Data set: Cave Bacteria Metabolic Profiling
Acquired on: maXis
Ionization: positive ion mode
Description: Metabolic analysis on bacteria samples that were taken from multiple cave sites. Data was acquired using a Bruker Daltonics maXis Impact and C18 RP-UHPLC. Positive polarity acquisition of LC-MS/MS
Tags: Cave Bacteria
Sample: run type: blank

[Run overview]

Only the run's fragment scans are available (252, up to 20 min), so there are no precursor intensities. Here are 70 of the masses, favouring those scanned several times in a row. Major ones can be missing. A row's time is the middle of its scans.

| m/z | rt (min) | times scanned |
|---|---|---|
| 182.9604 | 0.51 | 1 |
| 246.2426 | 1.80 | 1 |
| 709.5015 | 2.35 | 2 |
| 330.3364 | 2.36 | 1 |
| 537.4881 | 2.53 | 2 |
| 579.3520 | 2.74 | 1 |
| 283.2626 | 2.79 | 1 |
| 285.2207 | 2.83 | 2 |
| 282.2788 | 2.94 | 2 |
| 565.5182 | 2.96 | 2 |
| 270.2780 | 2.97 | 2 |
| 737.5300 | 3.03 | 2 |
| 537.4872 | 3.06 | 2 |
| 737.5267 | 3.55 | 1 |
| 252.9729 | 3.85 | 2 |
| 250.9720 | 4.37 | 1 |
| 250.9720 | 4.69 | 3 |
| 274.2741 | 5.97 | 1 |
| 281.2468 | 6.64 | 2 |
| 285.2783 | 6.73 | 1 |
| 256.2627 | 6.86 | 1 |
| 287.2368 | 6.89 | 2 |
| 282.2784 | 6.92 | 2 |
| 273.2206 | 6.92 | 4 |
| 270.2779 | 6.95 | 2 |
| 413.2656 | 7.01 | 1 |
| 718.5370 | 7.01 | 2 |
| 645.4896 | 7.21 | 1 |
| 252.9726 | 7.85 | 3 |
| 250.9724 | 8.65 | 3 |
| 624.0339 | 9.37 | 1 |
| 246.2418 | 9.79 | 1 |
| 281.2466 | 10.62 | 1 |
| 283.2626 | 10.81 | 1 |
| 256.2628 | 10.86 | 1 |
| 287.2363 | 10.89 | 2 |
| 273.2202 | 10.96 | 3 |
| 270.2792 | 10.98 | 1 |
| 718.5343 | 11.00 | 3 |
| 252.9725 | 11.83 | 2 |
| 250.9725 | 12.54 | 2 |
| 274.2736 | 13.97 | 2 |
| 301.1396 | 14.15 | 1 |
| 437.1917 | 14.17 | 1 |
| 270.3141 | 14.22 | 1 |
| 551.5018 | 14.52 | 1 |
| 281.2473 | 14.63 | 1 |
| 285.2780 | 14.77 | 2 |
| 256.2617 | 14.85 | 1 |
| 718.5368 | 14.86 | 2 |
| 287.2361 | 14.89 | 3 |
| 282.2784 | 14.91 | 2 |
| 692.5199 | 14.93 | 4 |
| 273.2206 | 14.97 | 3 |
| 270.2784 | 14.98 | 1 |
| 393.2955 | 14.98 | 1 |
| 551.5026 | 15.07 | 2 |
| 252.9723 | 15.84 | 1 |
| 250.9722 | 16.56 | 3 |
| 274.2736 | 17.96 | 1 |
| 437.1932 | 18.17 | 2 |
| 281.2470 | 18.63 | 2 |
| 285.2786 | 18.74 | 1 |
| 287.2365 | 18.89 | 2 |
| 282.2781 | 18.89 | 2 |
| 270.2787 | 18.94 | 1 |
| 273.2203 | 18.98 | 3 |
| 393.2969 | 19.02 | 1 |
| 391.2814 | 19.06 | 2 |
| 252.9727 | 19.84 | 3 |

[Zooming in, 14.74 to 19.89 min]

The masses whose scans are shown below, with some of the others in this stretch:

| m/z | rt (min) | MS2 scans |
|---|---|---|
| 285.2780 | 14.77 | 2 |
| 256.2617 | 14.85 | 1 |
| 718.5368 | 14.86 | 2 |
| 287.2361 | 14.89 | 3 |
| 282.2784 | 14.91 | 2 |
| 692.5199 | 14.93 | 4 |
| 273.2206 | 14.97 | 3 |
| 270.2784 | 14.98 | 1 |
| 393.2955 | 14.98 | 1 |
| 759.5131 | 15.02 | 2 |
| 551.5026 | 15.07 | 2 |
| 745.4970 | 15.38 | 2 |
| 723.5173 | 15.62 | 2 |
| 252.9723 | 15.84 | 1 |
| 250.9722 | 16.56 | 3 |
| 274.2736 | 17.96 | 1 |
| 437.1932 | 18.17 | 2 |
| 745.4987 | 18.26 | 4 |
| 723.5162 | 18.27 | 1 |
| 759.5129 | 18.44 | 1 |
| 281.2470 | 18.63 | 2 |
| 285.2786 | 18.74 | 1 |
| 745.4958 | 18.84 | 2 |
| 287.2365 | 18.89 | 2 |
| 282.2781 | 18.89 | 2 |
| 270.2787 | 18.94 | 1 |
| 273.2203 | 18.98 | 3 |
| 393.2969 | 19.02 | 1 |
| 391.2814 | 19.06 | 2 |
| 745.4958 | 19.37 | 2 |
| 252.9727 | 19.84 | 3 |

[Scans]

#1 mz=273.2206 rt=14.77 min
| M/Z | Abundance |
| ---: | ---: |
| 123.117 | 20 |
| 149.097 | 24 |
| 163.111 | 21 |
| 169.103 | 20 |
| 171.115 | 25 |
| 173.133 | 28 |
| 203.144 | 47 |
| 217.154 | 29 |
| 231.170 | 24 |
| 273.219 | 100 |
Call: Ion formula probably C19H29O+. Some main peaks are unassigned, so the spectrum may be mixed.

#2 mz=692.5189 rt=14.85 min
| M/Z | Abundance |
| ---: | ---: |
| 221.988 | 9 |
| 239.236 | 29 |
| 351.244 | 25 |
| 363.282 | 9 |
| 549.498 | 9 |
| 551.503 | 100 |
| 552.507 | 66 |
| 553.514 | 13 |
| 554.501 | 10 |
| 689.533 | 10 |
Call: Fragments are those of a phosphatidylethanolamine. Mass fits PE 32:0, C37H74NO8P, as [M+H]+.
Peak assignments: 239.236 = C16H31O+ | 549.498 = C32H70O4P+ loss of C5H5NO4 | 551.503 = C35H67O4+ loss of C2H8NO4P

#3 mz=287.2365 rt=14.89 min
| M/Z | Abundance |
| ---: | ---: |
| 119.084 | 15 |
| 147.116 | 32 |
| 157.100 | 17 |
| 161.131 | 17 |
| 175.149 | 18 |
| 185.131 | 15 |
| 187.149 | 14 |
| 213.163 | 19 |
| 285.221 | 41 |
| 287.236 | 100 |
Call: The ion is C20H31O+. Confidence 1.00.
Peak assignments: 119.084 = C9H11+ loss of C11H20O | 147.116 = C11H15+ loss of C9H16O | 157.100 = C12H13+ loss of C8H18O | 161.131 = C12H17+ loss of C8H14O | 175.149 = C13H19+ loss of C7H12O | 185.131 = C14H17+ loss of C6H14O | 187.149 = C14H19+ loss of C6H12O | 213.163 = C16H21+ loss of C4H10O | 287.236 = C20H31O+ (precursor)

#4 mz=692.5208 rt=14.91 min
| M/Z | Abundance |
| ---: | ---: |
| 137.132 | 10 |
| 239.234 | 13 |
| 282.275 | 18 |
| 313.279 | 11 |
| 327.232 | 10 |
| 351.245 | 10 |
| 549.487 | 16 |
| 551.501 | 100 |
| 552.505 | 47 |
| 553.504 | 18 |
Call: The ion is C37H75NO8P+. Confidence 1.00. Likely class: Glycerophospholipids.
Peak assignments: 137.132 = C10H17+ | 549.487 = C35H65O4+ | 551.501 = C35H67O4+ loss of C2H8NO4P

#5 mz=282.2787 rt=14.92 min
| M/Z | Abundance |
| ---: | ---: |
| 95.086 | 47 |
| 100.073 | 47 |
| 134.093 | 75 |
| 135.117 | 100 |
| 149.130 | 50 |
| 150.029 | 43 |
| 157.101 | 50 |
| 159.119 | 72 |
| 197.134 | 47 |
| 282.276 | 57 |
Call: Ion formula probably C18H36NO+. May be an in-source fragment. Some main peaks are unassigned, so the spectrum may be mixed.

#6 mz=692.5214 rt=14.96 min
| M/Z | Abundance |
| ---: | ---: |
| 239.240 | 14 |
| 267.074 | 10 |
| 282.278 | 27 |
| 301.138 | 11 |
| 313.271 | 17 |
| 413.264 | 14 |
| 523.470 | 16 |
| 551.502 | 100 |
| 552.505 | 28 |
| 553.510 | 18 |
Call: PE 32:0, C37H74NO8P, [M+H]+; phosphatidylethanolamine by its class-specific fragments.
Peak assignments: 282.278 = C18H36NO+ | 313.271 = C19H37O3+ | 413.264 = C19H42O7P+ | 551.502 = C35H67O4+ loss of C2H8NO4P

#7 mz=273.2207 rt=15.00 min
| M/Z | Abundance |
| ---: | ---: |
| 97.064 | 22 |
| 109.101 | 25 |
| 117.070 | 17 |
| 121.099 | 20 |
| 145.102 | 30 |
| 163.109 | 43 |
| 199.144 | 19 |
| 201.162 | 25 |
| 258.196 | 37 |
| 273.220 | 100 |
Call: The ion is C19H29O+. Confidence 0.97.
Peak assignments: 97.064 = C6H9O+ loss of C13H20 | 109.101 = C8H13+ loss of C11H16O | 117.070 = C9H9+ loss of C10H20O | 121.099 = C9H13+ loss of C10H16O | 145.102 = C11H13+ loss of C8H16O | 201.162 = C15H21+ loss of C4H8O | 273.220 = C19H29O+ (precursor)

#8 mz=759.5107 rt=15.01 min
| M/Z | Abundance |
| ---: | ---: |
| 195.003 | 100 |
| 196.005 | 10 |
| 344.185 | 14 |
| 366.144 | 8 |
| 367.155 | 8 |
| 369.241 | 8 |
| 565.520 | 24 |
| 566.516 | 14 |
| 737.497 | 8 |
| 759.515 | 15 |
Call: Ion formula probably C39H77NaO10P+.
Peak assignments: 195.003 = C3H9NaO6P+ | 759.515 = C39H77NaO10P+ (precursor)

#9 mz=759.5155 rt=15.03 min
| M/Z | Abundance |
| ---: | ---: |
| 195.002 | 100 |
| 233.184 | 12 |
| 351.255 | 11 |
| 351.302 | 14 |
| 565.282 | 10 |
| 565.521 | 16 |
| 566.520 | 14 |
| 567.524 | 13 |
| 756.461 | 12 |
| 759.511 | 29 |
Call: C39H77NaO10P+; most likely C39H77O10P as [M+Na]+. No structure assigned. Confidence 0.74. Likely class: Glycerophospholipids.
Peak assignments: 195.002 = C3H9NaO6P+ | 351.255 = C21H35O4+ | 759.511 = C39H77NaO10P+ (precursor)

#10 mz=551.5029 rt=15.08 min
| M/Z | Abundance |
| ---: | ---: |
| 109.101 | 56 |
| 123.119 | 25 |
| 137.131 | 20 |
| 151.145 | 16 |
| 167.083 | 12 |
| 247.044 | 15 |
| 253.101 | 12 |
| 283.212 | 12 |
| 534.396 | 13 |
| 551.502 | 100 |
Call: Ion formula probably C35H67O4+.

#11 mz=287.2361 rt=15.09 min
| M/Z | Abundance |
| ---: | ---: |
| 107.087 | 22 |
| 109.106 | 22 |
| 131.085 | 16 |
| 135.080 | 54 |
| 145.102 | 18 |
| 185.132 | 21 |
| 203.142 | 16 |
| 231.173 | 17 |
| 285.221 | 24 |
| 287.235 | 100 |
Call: The ion is C20H31O+. Confidence 0.99.
Peak assignments: 107.087 = C8H11+ loss of C12H20O | 131.085 = C10H11+ loss of C10H20O | 135.080 = C9H11O+ loss of C11H20 | 145.102 = C11H13+ loss of C9H18O | 185.132 = C14H17+ loss of C6H14O | 203.142 = C14H19O+ loss of C6H12 | 231.173 = C16H23O+ loss of C4H8 | 287.235 = C20H31O+ (precursor)

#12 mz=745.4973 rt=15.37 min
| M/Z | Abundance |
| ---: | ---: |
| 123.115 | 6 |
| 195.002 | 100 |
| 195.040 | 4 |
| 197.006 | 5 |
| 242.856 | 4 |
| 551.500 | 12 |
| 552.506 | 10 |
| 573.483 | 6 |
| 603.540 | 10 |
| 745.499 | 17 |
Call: C38H75NaO10P+; most likely C38H75O10P as [M+Na]+. No structure assigned. Confidence 0.81. Likely class: Glycerophospholipids.
Peak assignments: 195.002 = C3H9NaO6P+ | 745.499 = C38H75NaO10P+ (precursor)

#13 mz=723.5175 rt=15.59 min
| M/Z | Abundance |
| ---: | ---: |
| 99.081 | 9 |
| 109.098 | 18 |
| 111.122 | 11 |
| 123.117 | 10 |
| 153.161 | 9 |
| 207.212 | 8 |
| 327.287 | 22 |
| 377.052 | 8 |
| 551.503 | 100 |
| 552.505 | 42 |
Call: C38H76O10P+; most likely C38H75O10P as [M+H]+. No structure assigned. Confidence 0.90.
Peak assignments: 99.081 = C6H11O+ | 123.117 = C9H15+ | 207.212 = C15H27+ | 327.287 = C20H39O3+ | 551.503 = C35H67O4+ loss of C3H9O6P

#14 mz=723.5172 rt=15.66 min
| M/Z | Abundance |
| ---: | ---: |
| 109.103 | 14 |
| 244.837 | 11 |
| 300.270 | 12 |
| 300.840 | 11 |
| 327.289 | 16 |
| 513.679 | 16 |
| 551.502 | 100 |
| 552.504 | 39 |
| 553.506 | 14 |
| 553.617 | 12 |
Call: C38H76O10P+; most likely C38H75O10P as [M+H]+. No structure assigned. Confidence 0.83. Likely class: Glycerophospholipids.
Peak assignments: 109.103 = C8H13+ | 327.289 = C20H39O3+

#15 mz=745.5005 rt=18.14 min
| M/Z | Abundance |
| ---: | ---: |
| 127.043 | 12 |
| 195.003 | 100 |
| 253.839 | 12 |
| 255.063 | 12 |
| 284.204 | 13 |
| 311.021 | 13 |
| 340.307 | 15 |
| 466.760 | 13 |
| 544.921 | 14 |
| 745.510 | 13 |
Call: Ion formula probably C38H75NaO10P+.

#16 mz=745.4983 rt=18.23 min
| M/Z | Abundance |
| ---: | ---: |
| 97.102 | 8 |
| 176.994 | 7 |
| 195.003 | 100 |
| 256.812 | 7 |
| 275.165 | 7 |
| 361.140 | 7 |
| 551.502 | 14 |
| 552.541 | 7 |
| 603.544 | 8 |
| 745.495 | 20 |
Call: Ion formula probably C38H75NaO10P+.
Peak assignments: 97.102 = C7H13+ | 195.003 = C3H9NaO6P+ | 275.165 = C17H23O3+ | 745.495 = C38H75NaO10P+ (precursor)

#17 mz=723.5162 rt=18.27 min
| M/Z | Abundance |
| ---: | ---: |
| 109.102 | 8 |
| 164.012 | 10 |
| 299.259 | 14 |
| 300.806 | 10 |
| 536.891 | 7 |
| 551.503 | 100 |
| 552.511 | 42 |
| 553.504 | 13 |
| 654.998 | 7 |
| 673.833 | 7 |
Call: C38H76O10P+; most likely C38H75O10P as [M+H]+. No structure assigned. Confidence 0.90. Likely class: Glycerophospholipids.
Peak assignments: 109.102 = C8H13+ | 299.259 = C18H35O3+ | 551.503 = C35H67O4+ loss of C3H9O6P

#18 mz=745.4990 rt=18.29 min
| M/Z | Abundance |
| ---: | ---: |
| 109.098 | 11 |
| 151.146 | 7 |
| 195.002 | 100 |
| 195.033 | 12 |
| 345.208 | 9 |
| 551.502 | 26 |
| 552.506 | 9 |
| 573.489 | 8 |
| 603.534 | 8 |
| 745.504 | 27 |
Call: C38H75NaO10P+; most likely C38H75O10P as [M+Na]+. No structure assigned. Confidence 0.91. Likely class: Glycerophospholipids.
Peak assignments: 195.002 = C3H9NaO6P+ | 603.534 = C37H72NaO4+ loss of CH3O6P | 745.504 = C38H75NaO10P+ (precursor)

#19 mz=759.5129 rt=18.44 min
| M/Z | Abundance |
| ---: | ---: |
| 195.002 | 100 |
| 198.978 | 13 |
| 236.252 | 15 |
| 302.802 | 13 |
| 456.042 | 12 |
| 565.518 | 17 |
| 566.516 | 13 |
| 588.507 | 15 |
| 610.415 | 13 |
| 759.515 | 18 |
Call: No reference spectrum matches. Ranked ion formulas (unconfirmed): C41H76O10P+ 0.09.

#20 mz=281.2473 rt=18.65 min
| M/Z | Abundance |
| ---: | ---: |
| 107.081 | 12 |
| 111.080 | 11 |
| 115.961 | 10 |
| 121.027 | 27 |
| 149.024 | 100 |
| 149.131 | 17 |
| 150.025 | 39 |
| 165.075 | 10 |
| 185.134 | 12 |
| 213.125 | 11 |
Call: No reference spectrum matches. No confident formula.

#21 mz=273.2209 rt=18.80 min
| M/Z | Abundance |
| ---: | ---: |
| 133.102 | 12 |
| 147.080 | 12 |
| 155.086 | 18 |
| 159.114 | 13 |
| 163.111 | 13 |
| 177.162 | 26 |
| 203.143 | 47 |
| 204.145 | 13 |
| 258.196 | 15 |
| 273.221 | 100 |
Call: Ion formula probably C19H29O+.

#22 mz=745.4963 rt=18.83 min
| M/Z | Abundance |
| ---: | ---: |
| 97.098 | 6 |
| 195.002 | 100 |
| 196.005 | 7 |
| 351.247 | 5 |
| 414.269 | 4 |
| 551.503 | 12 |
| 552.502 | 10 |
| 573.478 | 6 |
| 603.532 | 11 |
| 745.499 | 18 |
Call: Ion formula probably C38H75NaO10P+.
Peak assignments: 195.002 = C3H9NaO6P+ | 603.532 = C37H72NaO4+ loss of CH3O6P | 745.499 = C38H75NaO10P+ (precursor)

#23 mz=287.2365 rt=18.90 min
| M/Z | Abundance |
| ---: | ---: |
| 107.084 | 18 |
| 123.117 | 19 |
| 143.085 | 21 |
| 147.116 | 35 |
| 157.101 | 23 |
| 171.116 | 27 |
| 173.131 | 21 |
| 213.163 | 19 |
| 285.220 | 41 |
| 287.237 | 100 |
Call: The ion is C20H31O+. Confidence 1.00.
Peak assignments: 107.084 = C8H11+ loss of C12H20O | 123.117 = C9H15+ loss of C11H16O | 143.085 = C11H11+ loss of C9H20O | 147.116 = C11H15+ loss of C9H16O | 157.101 = C12H13+ loss of C8H18O | 171.116 = C13H15+ loss of C7H16O | 173.131 = C13H17+ loss of C7H14O | 213.163 = C16H21+ loss of C4H10O | 287.237 = C20H31O+ (precursor)

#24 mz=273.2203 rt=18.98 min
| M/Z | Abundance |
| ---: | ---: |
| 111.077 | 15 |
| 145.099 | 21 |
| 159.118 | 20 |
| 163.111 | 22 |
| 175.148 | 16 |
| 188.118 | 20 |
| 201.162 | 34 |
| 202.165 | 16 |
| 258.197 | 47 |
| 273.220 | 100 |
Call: C19H29O+; most likely C19H28O as [M+H]+. No structure assigned. Confidence 0.84.
Peak assignments: 145.099 = C11H13+ loss of C8H16O | 159.118 = C12H15+ loss of C7H14O | 163.111 = C11H15O+ loss of C8H14 | 175.148 = C13H19+ loss of C6H10O | 201.162 = C15H21+ loss of C4H8O | 273.220 = C19H29O+ (precursor)

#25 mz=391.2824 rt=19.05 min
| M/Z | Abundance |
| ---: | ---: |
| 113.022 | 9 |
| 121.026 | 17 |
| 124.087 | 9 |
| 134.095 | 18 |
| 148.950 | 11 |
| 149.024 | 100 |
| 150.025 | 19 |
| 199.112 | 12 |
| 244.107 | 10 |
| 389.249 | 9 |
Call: C24H39O4+; most likely C24H38O4 as [M+H]+. No structure assigned. Confidence 0.82. Likely class: Benzene and substituted derivatives.
Chance of each structure for C24H38O4 [M+H]+: 7% 2-O-octan-3-yl 1-O-octyl benzene-1,2-dicarboxylate, CCCCCCCCOC(=O)c1ccccc1C(=O)OC(CC)CCCCC | 6% 1-O-butyl 2-O-dodecyl benzene-1,2-dicarboxylate, CCCCCCCCCCCCOC(=O)c1ccccc1C(=O)OCCCC | 4% Dioctyl Phthalate, CCCCCCCCOC(=O)c1ccccc1C(=O)OCCCCCCCC | 83% other
Peak assignments: 113.022 = C5H5O3+ | 149.024 = C8H5O3+ | 199.112 = C14H15O+

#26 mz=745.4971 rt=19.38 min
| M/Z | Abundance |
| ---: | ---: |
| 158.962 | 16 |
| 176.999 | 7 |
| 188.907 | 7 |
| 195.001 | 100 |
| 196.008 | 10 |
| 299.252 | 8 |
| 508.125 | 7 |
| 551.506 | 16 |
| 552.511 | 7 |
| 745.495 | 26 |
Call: Ion formula probably C38H75NaO10P+.

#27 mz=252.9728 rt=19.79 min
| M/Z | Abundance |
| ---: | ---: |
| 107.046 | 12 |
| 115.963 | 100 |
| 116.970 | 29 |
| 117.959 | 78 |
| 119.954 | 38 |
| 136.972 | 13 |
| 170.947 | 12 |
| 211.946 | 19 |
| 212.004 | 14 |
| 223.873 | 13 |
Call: Likely inorganic or metal-containing ion. This scan alone may not settle the call. Confidence 0.78.

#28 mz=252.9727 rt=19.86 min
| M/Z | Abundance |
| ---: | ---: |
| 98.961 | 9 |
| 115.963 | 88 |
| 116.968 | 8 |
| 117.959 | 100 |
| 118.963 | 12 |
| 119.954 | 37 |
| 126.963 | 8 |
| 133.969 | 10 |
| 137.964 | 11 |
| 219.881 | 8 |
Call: Likely inorganic or metal-containing ion. This scan alone may not settle the call. Confidence 0.78.

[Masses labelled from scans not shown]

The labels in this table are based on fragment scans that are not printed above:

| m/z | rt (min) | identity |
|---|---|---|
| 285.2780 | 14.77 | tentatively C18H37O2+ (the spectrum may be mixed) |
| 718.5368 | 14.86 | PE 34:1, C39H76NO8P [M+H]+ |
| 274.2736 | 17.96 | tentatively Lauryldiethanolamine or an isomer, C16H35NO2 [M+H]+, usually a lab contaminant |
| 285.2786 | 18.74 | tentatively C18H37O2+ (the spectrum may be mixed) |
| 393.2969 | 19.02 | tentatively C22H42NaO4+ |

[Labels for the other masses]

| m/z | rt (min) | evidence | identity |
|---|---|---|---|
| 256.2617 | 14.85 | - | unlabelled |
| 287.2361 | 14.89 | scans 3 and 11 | C20H31O+ |
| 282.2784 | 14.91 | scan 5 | tentatively C18H36NO+ (the spectrum may be mixed) |
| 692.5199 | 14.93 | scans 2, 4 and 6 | PE 32:0, C37H74NO8P [M+H]+ |
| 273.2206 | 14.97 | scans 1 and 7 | tentatively C19H29O+ (the spectrum may be mixed) |
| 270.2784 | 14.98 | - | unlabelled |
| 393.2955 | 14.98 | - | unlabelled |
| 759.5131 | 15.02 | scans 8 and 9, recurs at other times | probably C39H77O10P [M+Na]+ (perhaps background, or a peak's tail) |
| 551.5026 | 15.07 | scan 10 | tentatively C35H67O4+ |
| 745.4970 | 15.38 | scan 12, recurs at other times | probably C38H75O10P [M+Na]+ (perhaps background, or a peak's tail) |
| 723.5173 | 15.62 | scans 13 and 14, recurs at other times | probably C38H75O10P [M+H]+ (perhaps background, or a peak's tail) |
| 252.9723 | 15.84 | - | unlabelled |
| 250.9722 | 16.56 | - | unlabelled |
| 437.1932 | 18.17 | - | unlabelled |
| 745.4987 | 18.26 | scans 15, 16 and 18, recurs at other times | probably C38H75O10P [M+Na]+ (perhaps background, or a peak's tail) |
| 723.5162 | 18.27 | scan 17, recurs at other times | probably C38H75O10P [M+H]+ (perhaps background, or a peak's tail) |
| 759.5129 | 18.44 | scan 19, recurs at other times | unlabelled (perhaps background, or a peak's tail) |
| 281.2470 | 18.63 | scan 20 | unlabelled |
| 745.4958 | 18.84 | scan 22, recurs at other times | tentatively C38H75NaO10P+ (perhaps background, or a peak's tail) |
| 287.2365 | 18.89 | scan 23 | C20H31O+ |
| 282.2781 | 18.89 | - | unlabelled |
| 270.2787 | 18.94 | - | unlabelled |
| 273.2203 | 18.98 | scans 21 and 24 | probably C19H28O [M+H]+ |
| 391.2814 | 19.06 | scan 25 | probably C24H38O4 [M+H]+ |
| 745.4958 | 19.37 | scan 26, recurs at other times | tentatively C38H75NaO10P+ (perhaps background, or a peak's tail) |
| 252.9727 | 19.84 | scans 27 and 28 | probably an inorganic or metal-containing ion |